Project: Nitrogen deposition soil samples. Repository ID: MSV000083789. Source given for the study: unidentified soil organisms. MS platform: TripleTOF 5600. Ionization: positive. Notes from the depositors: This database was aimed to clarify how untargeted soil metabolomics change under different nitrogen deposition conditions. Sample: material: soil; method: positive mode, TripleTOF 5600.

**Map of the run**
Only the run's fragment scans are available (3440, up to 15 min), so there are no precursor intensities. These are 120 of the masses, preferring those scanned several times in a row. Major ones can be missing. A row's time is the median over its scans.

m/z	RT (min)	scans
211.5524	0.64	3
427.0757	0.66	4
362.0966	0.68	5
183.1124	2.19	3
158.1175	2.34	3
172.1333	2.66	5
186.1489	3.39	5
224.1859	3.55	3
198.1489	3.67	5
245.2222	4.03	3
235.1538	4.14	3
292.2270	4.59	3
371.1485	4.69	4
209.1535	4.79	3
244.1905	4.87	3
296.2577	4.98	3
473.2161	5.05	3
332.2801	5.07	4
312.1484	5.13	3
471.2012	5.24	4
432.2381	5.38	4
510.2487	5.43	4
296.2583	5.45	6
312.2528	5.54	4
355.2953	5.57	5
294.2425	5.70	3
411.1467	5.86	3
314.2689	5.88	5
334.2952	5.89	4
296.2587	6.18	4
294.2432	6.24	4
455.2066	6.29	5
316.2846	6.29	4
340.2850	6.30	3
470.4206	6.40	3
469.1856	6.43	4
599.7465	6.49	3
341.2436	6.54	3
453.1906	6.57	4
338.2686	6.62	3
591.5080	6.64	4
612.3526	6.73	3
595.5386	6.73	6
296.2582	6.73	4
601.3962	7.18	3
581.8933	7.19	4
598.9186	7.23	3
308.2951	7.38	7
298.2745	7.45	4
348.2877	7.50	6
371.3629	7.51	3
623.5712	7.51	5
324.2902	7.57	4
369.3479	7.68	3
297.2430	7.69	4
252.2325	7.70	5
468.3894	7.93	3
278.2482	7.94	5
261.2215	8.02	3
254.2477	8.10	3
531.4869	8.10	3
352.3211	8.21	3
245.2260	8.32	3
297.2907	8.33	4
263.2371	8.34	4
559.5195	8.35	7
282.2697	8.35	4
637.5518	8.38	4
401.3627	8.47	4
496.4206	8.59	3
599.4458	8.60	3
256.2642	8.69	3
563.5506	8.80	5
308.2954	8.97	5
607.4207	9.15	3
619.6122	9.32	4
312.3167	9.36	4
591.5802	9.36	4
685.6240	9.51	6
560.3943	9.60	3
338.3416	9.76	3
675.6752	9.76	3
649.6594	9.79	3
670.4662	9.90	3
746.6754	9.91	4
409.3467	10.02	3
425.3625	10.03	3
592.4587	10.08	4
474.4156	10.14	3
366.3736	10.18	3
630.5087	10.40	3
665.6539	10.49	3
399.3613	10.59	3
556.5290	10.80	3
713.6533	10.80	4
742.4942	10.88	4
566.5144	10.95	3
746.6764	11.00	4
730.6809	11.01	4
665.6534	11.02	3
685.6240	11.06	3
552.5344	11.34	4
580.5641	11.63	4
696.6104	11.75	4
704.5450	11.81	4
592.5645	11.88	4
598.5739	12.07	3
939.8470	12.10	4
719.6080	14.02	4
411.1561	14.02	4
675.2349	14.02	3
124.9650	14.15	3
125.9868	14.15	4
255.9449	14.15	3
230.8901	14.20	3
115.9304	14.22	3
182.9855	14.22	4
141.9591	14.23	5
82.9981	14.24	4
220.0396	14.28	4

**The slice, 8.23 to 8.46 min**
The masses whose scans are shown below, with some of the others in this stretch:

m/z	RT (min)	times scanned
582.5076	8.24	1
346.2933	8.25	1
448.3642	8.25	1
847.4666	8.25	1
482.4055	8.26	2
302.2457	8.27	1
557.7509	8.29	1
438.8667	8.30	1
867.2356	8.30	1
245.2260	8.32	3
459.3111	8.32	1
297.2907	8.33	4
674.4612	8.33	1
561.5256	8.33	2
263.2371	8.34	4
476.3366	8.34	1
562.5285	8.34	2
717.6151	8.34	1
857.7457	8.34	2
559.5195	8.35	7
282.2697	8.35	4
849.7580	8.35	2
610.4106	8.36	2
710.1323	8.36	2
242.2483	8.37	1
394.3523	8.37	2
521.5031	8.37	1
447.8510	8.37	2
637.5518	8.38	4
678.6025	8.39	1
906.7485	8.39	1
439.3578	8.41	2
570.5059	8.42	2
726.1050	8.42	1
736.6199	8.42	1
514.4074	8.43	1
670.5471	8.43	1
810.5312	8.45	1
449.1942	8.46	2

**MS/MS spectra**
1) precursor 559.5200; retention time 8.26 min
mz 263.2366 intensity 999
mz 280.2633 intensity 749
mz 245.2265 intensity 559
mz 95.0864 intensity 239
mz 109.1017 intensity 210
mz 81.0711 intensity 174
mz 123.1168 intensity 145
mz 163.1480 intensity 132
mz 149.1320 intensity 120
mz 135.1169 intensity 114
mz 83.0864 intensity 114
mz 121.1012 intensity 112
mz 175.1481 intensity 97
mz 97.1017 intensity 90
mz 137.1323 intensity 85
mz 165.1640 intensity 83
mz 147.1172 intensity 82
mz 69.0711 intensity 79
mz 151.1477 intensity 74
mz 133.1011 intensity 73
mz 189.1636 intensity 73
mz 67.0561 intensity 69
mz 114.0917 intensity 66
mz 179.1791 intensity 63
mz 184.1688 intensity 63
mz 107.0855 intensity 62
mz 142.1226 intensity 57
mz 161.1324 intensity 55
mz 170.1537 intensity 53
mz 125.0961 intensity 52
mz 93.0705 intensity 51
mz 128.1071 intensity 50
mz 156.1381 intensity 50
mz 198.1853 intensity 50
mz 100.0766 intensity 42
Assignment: The ion is C36H67N2O2+.
Annotated peaks: 280.2633 = C18H34NO+; 263.2366 = C18H31O+; 245.2265 = C18H29+; 198.1853 = C12H24NO+; 189.1636 = C14H21+; 184.1688 = C11H22NO+; 179.1791 = C13H23+; 175.1481 = C13H19+; 170.1537 = C10H20NO+; 165.1640 = C12H21+; 163.1480 = C12H19+; 161.1324 = C12H17+; 156.1381 = C9H18NO+; 151.1477 = C11H19+; 149.1320 = C11H17+; 147.1172 = C11H15+; 142.1226 = C8H16NO+; 137.1323 = C10H17+; 135.1169 = C10H15+; 133.1011 = C10H13+; 128.1071 = C7H14NO+; 125.0961 = C8H13O+; 123.1168 = C9H15+; 121.1012 = C9H13+; 114.0917 = C6H12NO+; 109.1017 = C8H13+; 107.0855 = C8H11+; 100.0766 = C5H10NO+; 97.1017 = C7H13+; 95.0864 = C7H11+; 93.0705 = C7H9+; 83.0864 = C6H11+; 81.0711 = C6H9+; 69.0711 = C5H9+

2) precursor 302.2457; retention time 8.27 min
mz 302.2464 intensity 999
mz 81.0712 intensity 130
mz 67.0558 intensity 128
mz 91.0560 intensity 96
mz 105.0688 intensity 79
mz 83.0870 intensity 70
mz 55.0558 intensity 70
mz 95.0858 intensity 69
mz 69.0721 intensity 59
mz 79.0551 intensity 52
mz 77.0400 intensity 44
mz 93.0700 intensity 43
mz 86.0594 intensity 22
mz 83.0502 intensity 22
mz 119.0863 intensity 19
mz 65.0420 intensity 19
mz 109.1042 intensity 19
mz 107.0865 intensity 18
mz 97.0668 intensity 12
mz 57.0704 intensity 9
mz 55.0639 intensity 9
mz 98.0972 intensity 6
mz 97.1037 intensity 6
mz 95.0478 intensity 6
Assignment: Tentatively the lipid FA 18:2 amide (C18H33NO, [M+Na]+). This ion alone may not settle the call.
Annotated peaks: 302.2464 = C18H33NNaO+ (precursor); 119.0863 = C9H11+; 107.0865 = C8H11+; 98.0972 = C6H12N+; 95.0858 = C7H11+; 93.0700 = C7H9+; 86.0594 = C4H8NO+; 83.0870 = C6H11+; 83.0502 = C5H7O+; 81.0712 = C6H9+; 79.0551 = C6H7+; 77.0400 = C6H5+; 67.0558 = C5H7+; 57.0704 = C4H9+

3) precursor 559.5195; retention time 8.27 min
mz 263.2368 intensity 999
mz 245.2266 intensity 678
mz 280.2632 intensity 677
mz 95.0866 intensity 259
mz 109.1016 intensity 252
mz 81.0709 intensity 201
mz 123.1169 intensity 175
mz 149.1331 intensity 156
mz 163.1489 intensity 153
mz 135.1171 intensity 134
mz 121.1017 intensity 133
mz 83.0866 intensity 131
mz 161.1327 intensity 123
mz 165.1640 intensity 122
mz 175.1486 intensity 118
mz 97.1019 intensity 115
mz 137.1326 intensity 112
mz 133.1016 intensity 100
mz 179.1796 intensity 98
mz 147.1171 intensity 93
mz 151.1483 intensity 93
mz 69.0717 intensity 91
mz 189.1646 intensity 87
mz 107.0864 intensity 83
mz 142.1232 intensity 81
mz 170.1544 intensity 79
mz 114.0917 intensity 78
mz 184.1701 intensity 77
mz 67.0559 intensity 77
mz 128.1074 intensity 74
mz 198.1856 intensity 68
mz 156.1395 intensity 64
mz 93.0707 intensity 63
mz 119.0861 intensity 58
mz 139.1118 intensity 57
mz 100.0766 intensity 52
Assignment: Elutes with scan 2, and the two masses fit one molecule, C18H33NO, as [M+Na]+ there and [2M+H]+ here. So this ion is probably C36H67N2O2+.
Annotated peaks: 280.2632 = C18H34NO+; 263.2368 = C18H31O+; 245.2266 = C18H29+; 198.1856 = C12H24NO+; 189.1646 = C14H21+; 184.1701 = C11H22NO+; 179.1796 = C13H23+; 175.1486 = C13H19+; 170.1544 = C10H20NO+; 165.1640 = C12H21+; 163.1489 = C12H19+; 161.1327 = C12H17+; 156.1395 = C9H18NO+; 151.1483 = C11H19+; 149.1331 = C11H17+; 147.1171 = C11H15+; 142.1232 = C8H16NO+; 139.1118 = C9H15O+; 137.1326 = C10H17+; 135.1171 = C10H15+; 133.1016 = C10H13+; 128.1074 = C7H14NO+; 123.1169 = C9H15+; 121.1017 = C9H13+; 119.0861 = C9H11+; 114.0917 = C6H12NO+; 109.1016 = C8H13+; 107.0864 = C8H11+; 100.0766 = C5H10NO+; 97.1019 = C7H13+; 95.0866 = C7H11+; 93.0707 = C7H9+; 83.0866 = C6H11+; 81.0709 = C6H9+

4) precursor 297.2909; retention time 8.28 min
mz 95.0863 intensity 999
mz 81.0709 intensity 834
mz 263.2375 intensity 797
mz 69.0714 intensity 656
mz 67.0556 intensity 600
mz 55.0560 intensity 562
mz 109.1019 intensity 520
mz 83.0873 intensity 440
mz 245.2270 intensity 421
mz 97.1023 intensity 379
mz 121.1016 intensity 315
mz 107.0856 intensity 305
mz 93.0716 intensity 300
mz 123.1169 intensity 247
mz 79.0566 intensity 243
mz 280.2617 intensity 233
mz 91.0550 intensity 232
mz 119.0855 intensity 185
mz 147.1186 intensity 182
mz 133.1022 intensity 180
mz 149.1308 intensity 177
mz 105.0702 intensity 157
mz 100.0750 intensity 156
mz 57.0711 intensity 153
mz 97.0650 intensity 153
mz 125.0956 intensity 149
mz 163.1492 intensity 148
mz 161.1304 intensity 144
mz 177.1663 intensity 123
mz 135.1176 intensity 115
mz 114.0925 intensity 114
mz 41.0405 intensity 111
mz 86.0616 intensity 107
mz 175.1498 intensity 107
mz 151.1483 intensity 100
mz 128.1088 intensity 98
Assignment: Elutes with scan 2, and the two masses fit one molecule, C18H33NO, as [M+Na]+ there and [M+NH4]+ here. That would make the ion C18H37N2O+.
Annotated peaks: 280.2617 = C18H34NO+; 163.1492 = C12H19+; 151.1483 = C11H19+; 135.1176 = C10H15+; 133.1022 = C10H13+; 125.0956 = C8H13O+; 123.1169 = C9H15+; 121.1016 = C9H13+; 119.0855 = C9H11+; 114.0925 = C6H12NO+; 109.1019 = C8H13+; 107.0856 = C8H11+; 105.0702 = C8H9+; 100.0750 = C5H10NO+; 97.1023 = C7H13+; 97.0650 = C6H9O+; 95.0863 = C7H11+; 91.0550 = C7H7+; 86.0616 = C4H8NO+; 81.0709 = C6H9+; 69.0714 = C5H9+; 67.0556 = C5H7+; 57.0711 = C4H9+

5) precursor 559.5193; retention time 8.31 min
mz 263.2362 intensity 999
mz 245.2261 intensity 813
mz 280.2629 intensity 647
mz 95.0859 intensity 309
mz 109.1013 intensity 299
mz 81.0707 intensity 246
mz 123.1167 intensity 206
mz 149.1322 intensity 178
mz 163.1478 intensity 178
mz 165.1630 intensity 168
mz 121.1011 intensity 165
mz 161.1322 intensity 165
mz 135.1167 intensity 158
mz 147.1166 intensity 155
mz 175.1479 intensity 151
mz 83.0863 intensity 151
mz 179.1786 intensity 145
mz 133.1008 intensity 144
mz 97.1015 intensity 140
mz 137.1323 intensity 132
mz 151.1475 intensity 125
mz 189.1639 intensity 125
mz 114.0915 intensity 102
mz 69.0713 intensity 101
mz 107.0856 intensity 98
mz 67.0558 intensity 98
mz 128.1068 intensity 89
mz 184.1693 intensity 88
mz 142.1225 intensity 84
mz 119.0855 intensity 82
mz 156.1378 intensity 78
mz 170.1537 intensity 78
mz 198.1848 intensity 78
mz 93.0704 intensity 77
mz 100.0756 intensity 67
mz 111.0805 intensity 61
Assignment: Elutes with scan 2, and the two masses fit one molecule, C18H33NO, as [M+Na]+ there and [2M+H]+ here. That would make the ion C36H67N2O2+.
Annotated peaks: 280.2629 = C18H34NO+; 263.2362 = C18H31O+; 245.2261 = C18H29+; 198.1848 = C12H24NO+; 189.1639 = C14H21+; 184.1693 = C11H22NO+; 179.1786 = C13H23+; 175.1479 = C13H19+; 170.1537 = C10H20NO+; 165.1630 = C12H21+; 163.1478 = C12H19+; 161.1322 = C12H17+; 156.1378 = C9H18NO+; 151.1475 = C11H19+; 149.1322 = C11H17+; 147.1166 = C11H15+; 142.1225 = C8H16NO+; 137.1323 = C10H17+; 135.1167 = C10H15+; 133.1008 = C10H13+; 128.1068 = C7H14NO+; 123.1167 = C9H15+; 121.1011 = C9H13+; 119.0855 = C9H11+; 114.0915 = C6H12NO+; 111.0805 = C7H11O+; 109.1013 = C8H13+; 107.0856 = C8H11+; 100.0756 = C5H10NO+; 97.1015 = C7H13+; 95.0859 = C7H11+; 93.0704 = C7H9+; 83.0863 = C6H11+; 81.0707 = C6H9+; 69.0713 = C5H9+

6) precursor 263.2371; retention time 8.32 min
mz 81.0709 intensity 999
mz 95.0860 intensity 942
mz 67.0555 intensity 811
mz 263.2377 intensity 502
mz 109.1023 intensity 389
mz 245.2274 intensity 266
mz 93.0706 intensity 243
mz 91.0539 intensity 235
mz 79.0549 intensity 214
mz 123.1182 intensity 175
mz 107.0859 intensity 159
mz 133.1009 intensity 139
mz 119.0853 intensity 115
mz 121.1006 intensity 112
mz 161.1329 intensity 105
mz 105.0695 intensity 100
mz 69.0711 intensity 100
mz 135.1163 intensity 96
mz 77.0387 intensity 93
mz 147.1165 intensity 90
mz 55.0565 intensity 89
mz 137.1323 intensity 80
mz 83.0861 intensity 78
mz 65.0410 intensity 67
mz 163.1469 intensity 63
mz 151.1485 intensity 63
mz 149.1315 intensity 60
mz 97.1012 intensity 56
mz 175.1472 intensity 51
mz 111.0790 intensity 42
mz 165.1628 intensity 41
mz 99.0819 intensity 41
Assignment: The ion is C18H31O+. Likely class: Fatty Acyls.
Annotated peaks: 263.2377 = C18H31O+ (precursor); 245.2274 = C18H29+; 175.1472 = C13H19+; 165.1628 = C12H21+; 163.1469 = C12H19+; 161.1329 = C12H17+; 151.1485 = C11H19+; 149.1315 = C11H17+; 147.1165 = C11H15+; 137.1323 = C10H17+; 135.1163 = C10H15+; 133.1009 = C10H13+; 123.1182 = C9H15+; 121.1006 = C9H13+; 119.0853 = C9H11+; 109.1023 = C8H13+; 107.0859 = C8H11+; 105.0695 = C8H9+; 99.0819 = C6H11O+; 97.1012 = C7H13+; 95.0860 = C7H11+; 93.0706 = C7H9+; 91.0539 = C7H7+; 83.0861 = C6H11+; 81.0709 = C6H9+; 79.0549 = C6H7+; 77.0387 = C6H5+; 69.0711 = C5H9+; 67.0555 = C5H7+

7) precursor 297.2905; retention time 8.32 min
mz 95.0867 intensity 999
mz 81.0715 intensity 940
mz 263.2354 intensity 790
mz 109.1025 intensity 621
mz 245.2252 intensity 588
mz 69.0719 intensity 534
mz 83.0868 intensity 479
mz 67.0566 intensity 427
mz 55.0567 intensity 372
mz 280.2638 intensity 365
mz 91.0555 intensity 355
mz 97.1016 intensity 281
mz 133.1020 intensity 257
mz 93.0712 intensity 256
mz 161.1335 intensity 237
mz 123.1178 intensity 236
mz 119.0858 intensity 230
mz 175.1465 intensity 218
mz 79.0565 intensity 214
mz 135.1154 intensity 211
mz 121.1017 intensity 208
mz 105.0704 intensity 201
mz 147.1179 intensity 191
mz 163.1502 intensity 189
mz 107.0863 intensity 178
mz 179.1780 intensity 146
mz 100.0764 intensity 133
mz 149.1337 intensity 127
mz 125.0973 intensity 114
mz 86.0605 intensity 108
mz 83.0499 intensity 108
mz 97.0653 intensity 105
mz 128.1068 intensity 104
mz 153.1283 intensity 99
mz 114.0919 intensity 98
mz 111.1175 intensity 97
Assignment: Appears at about the same time as scan 2, and the two masses fit one molecule, C18H33NO, as [M+Na]+ there and [M+NH4]+ here. The ion is then C18H37N2O+.
Annotated peaks: 280.2638 = C18H34NO+; 179.1780 = C13H23+; 161.1335 = C12H17+; 153.1283 = C10H17O+; 149.1337 = C11H17+; 147.1179 = C11H15+; 135.1154 = C10H15+; 133.1020 = C10H13+; 128.1068 = C7H14NO+; 125.0973 = C8H13O+; 123.1178 = C9H15+; 121.1017 = C9H13+; 119.0858 = C9H11+; 114.0919 = C6H12NO+; 111.1175 = C8H15+; 109.1025 = C8H13+; 107.0863 = C8H11+; 105.0704 = C8H9+; 100.0764 = C5H10NO+; 97.1016 = C7H13+; 97.0653 = C6H9O+; 95.0867 = C7H11+; 93.0712 = C7H9+; 91.0555 = C7H7+; 86.0605 = C4H8NO+; 83.0868 = C6H11+; 83.0499 = C5H7O+

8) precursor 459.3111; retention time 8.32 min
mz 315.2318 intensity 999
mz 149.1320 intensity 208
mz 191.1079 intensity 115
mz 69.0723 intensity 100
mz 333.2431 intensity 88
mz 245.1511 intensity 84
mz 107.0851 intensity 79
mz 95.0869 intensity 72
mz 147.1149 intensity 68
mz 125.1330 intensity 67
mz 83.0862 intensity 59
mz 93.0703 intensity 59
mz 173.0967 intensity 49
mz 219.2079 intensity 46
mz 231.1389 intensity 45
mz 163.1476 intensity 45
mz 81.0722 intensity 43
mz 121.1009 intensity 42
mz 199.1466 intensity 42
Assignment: Tentatively Chaxine B, CC(C)C(C)C=CC(C)C1CCC2C(=CC(=O)OC3(C)CCC(O)CC3=O)C(=O)CCC21C or a related isomer (C28H42O5, [M+H]+). Likely class: Prenol lipids.
Ranked candidates for C28H42O5 [M+H]+: Chaxine B, CC(C)C(C)C=CC(C)C1CCC2C(=CC(=O)OC3(C)CCC(O)CC3=O)C(=O)CCC21C 0.41; CC(C)C(C)C=CC(C)C1CCC2C(=CC(=O)OC3CCC(C)(O)C(=O)C3)C(=O)CCC21C 0.16; something else 0.43
Annotated peaks: 333.2431 = C21H33O3+; 315.2318 = C21H31O2+; 231.1389 = C15H19O2+; 199.1466 = C15H19+; 191.1079 = C12H15O2+; 173.0967 = C12H13O+; 163.1476 = C12H19+; 149.1320 = C11H17+; 125.1330 = C9H17+; 121.1009 = C9H13+; 107.0851 = C8H11+; 95.0869 = C7H11+; 93.0703 = C7H9+; 83.0862 = C6H11+

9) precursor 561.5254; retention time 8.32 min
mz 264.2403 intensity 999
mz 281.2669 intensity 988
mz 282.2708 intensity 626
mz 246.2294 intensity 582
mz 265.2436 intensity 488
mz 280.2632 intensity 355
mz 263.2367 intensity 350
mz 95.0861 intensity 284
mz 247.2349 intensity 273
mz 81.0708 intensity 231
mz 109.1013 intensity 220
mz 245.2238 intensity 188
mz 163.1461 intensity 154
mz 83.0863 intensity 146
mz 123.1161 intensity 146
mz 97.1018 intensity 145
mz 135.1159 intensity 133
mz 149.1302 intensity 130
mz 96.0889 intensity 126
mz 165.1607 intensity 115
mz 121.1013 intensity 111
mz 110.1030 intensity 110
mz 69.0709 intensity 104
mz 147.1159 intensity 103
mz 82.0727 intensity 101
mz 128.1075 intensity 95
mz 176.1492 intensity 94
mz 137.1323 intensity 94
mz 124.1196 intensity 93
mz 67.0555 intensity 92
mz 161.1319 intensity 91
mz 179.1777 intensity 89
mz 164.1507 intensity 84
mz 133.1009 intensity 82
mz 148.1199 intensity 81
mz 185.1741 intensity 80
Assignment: Best ion formula, uncertain: C36H67N2O2+. What was isolated is the M+2 isotope of that ion.

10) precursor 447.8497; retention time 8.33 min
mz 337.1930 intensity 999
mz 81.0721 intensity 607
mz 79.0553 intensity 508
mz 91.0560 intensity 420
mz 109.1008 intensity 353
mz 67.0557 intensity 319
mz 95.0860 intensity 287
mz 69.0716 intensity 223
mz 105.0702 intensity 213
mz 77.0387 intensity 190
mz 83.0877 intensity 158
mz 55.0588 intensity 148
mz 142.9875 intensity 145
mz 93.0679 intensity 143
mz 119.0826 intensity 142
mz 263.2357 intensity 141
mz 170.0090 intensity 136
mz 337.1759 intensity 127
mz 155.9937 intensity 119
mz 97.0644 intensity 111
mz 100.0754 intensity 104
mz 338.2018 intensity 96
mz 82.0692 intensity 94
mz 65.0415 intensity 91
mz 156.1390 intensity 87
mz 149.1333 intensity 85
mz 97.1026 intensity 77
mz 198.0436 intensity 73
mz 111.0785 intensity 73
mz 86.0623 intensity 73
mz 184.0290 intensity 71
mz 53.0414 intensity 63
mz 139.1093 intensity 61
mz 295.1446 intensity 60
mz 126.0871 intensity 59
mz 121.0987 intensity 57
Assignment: Small ions: 170.0090 C6H4NO5+, 149.1333 C11H17+, 105.0702 C8H9+, 97.1026 C7H13+, 95.0860 C7H11+, 79.0553 C6H7+, 77.0387 C6H5+, 67.0557 C5H7+.

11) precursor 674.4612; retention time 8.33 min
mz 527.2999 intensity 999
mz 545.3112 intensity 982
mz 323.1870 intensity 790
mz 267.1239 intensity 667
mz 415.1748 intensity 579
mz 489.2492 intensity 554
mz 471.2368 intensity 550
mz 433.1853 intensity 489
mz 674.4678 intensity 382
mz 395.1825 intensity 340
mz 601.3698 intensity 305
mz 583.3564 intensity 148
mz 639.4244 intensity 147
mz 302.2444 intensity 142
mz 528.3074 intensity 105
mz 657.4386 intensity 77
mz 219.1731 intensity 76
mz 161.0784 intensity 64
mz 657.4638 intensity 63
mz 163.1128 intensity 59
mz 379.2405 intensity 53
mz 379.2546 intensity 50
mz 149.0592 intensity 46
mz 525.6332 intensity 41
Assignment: The ion is C39H64NO8+. Likely class: Benzene and substituted derivatives.
Annotated peaks: 674.4678 = C39H64NO8+ (precursor); 657.4386 = C39H61O8+; 639.4244 = C39H59O7+; 601.3698 = C35H53O8+; 545.3112 = C31H45O8+; 489.2492 = C27H37O8+; 433.1853 = C23H29O8+; 323.1870 = C18H27O5+; 267.1239 = C14H19O5+; 219.1731 = C15H23O+; 163.1128 = C11H15O+; 149.0592 = C9H9O2+

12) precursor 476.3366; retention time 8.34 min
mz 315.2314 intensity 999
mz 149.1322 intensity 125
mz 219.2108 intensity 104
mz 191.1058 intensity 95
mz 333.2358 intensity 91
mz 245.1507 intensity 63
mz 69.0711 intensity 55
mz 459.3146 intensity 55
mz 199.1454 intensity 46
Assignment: Comes out with scan 8, and together they fit one molecule, C28H42O5, as [M+H]+ there and [M+NH4]+ here. Tentatively Chaxine B, CC(C)C(C)C=CC(C)C1CCC2C(=CC(=O)OC3(C)CCC(O)CC3=O)C(=O)CCC21C or a related isomer (C28H42O5, [M+NH4]+).
Ranked candidates for C28H42O5 [M+NH4]+: Chaxine B, CC(C)C(C)C=CC(C)C1CCC2C(=CC(=O)OC3(C)CCC(O)CC3=O)C(=O)CCC21C 0.41; CC(C)C(C)C=CC(C)C1CCC2C(=CC(=O)OC3CCC(C)(O)C(=O)C3)C(=O)CCC21C 0.06; something else 0.53
Annotated peaks: 459.3146 = C28H43O5+; 315.2314 = C21H31O2+; 219.2108 = C16H27+; 191.1058 = C12H15O2+; 149.1322 = C11H17+; 69.0711 = C5H9+

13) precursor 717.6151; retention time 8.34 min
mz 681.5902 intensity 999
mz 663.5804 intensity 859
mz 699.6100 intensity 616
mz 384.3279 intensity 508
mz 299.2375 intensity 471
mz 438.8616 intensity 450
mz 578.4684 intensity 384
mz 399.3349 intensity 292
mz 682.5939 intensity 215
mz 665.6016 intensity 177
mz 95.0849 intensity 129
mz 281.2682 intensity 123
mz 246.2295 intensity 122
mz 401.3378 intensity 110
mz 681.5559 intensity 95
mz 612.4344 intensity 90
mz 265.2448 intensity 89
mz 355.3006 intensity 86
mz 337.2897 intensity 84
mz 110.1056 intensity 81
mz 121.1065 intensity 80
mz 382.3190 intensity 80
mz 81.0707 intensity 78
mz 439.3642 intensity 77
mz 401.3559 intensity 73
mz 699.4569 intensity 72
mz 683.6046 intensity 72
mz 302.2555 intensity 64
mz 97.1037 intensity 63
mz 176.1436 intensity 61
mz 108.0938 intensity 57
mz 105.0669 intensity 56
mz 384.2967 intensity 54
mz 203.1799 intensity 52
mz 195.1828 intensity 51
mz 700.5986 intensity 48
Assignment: Best ion formula, uncertain: C44H81N2O5+.
Annotated peaks: 699.6100 = C44H79N2O4+; 681.5902 = C44H77N2O3+; 663.5804 = C44H75N2O2+; 401.3559 = C26H45N2O+; 401.3378 = C22H45N2O4+; 384.3279 = C26H42NO+; 355.3006 = C25H39O+; 337.2897 = C25H37+; 299.2375 = C21H31O+; 203.1799 = C15H23+; 176.1436 = C12H18N+; 105.0669 = C3H9N2O2+; 95.0849 = C7H11+; 81.0707 = C6H9+

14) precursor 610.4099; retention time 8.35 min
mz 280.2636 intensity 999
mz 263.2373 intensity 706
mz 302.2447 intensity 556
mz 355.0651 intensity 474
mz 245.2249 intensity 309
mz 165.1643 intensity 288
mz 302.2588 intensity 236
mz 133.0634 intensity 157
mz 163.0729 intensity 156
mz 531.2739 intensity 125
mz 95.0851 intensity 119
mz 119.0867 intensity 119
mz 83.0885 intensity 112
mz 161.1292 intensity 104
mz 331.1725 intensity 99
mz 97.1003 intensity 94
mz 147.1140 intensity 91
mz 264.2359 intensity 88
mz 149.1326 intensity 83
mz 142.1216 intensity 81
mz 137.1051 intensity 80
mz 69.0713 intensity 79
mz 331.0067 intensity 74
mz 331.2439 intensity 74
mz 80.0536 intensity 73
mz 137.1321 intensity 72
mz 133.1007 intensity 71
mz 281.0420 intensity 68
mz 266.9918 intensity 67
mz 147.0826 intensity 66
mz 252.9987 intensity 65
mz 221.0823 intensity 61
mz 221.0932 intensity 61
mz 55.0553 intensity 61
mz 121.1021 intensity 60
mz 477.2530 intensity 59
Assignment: Small ions: 165.1643 C12H21+, 149.1326 C11H17+, 121.1021 C9H13+, 97.1003 C7H13+, 69.0713 C5H9+, 55.0553 C4H7+.

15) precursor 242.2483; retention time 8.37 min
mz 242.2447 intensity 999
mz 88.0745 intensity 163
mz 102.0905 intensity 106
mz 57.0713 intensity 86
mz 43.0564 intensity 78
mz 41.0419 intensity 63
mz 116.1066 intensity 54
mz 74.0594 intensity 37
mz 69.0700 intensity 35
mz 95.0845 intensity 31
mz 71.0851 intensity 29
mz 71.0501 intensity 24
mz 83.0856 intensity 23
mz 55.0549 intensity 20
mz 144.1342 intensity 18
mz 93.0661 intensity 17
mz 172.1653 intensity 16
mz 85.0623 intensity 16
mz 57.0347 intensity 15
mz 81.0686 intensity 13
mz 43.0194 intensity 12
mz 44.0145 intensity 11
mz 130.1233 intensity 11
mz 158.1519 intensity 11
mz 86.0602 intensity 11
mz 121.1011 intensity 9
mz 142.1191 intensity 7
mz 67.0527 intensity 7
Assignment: Tentative formulas, best first: C15H32NO+ 0.67. Top candidate: [M+H]+ of C15H31NO. Assuming C15H32NO+: assigned product ions: 130.1233 C7H16NO+, 121.1011 C9H13+, 116.1066 C6H14NO+, 102.0905 C5H12NO+, 95.0845 C7H11+, 88.0745 C4H10NO+, 86.0602 C4H8NO+, 83.0856 C6H11+, 81.0686 C6H9+, 74.0594 C3H8NO+, 71.0851 C5H11+, 71.0501 C4H7O+, 69.0700 C5H9+, 57.0713 C4H9+, 57.0347 C3H5O+, 55.0549 C4H7+, 44.0145 CH2NO+.

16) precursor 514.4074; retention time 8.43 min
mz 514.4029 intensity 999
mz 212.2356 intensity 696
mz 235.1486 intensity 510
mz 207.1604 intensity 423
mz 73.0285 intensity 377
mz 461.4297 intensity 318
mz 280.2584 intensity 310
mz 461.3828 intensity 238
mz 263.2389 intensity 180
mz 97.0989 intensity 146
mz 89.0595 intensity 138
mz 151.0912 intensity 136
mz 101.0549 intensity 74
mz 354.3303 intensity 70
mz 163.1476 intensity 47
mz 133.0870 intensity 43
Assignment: Small ions: 89.0595 C4H9O2+, 73.0285 C3H5O2+. Possible markers: 89.0595 (polyethylene glycol unit).

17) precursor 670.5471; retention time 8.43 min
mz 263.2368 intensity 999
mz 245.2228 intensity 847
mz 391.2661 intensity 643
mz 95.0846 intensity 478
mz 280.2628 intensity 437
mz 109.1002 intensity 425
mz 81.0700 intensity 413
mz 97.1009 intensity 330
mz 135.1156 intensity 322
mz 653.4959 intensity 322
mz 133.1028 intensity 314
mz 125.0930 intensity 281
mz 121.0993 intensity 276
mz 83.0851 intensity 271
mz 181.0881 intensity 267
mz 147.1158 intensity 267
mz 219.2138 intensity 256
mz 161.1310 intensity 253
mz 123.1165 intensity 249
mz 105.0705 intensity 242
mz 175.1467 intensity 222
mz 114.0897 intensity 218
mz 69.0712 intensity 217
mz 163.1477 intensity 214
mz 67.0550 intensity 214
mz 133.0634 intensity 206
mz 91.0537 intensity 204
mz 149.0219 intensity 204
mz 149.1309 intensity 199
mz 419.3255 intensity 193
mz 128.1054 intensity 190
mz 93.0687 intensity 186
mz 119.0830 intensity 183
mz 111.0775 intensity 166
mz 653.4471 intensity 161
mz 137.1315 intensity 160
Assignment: Small ions: 105.0705 C8H9+, 97.1009 C7H13+, 83.0851 C6H11+, 81.0700 C6H9+, 69.0712 C5H9+, 67.0550 C5H7+.

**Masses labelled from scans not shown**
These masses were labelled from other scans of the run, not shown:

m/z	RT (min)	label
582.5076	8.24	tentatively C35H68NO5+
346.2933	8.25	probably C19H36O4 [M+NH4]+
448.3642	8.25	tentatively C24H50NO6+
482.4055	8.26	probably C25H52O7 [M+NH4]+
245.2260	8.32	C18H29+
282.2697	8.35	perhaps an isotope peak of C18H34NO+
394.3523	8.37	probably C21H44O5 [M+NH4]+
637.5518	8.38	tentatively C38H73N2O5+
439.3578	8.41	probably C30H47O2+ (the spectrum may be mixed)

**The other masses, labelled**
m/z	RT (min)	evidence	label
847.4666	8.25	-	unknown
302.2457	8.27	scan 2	tentatively FA 18:2 amide, C18H33NO [M+Na]+
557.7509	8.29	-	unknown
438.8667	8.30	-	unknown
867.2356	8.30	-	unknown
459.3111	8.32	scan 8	tentatively Chaxine B or an isomer, C28H42O5 [M+H]+
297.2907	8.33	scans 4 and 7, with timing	probably [M+NH4]+ of the molecule that gives 302.2457 (tentatively FA 18:2 amide)
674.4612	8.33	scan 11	C39H64NO8+
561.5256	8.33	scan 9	perhaps an isotope peak of C36H67N2O2+
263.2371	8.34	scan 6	C18H31O+
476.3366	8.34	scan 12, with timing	probably [M+NH4]+ of the molecule that gives 459.3111 (tentatively Chaxine B or an isomer)
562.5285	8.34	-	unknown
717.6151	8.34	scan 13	tentatively C44H81N2O5+
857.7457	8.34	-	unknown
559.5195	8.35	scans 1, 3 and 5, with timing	probably [2M+H]+ of the molecule that gives 302.2457 (tentatively FA 18:2 amide)
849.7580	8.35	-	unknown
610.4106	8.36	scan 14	unknown
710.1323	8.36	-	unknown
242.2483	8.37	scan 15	unknown
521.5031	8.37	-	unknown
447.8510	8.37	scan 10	unknown
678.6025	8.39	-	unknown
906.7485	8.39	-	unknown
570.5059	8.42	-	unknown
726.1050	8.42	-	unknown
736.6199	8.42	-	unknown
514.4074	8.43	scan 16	unknown
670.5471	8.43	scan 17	unknown
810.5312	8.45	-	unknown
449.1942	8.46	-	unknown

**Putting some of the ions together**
- At 8.27 min, 3 masses probably come from one molecule, tentatively FA 18:2 amide (C18H33NO): 302.2457 [M+Na]+, 297.2907 [M+NH4]+ and 559.5195 [2M+H]+.
- At 8.32 min, 2 masses probably come from one molecule, tentatively Chaxine B or an isomer (C28H42O5): 459.3111 [M+H]+ and 476.3366 [M+NH4]+.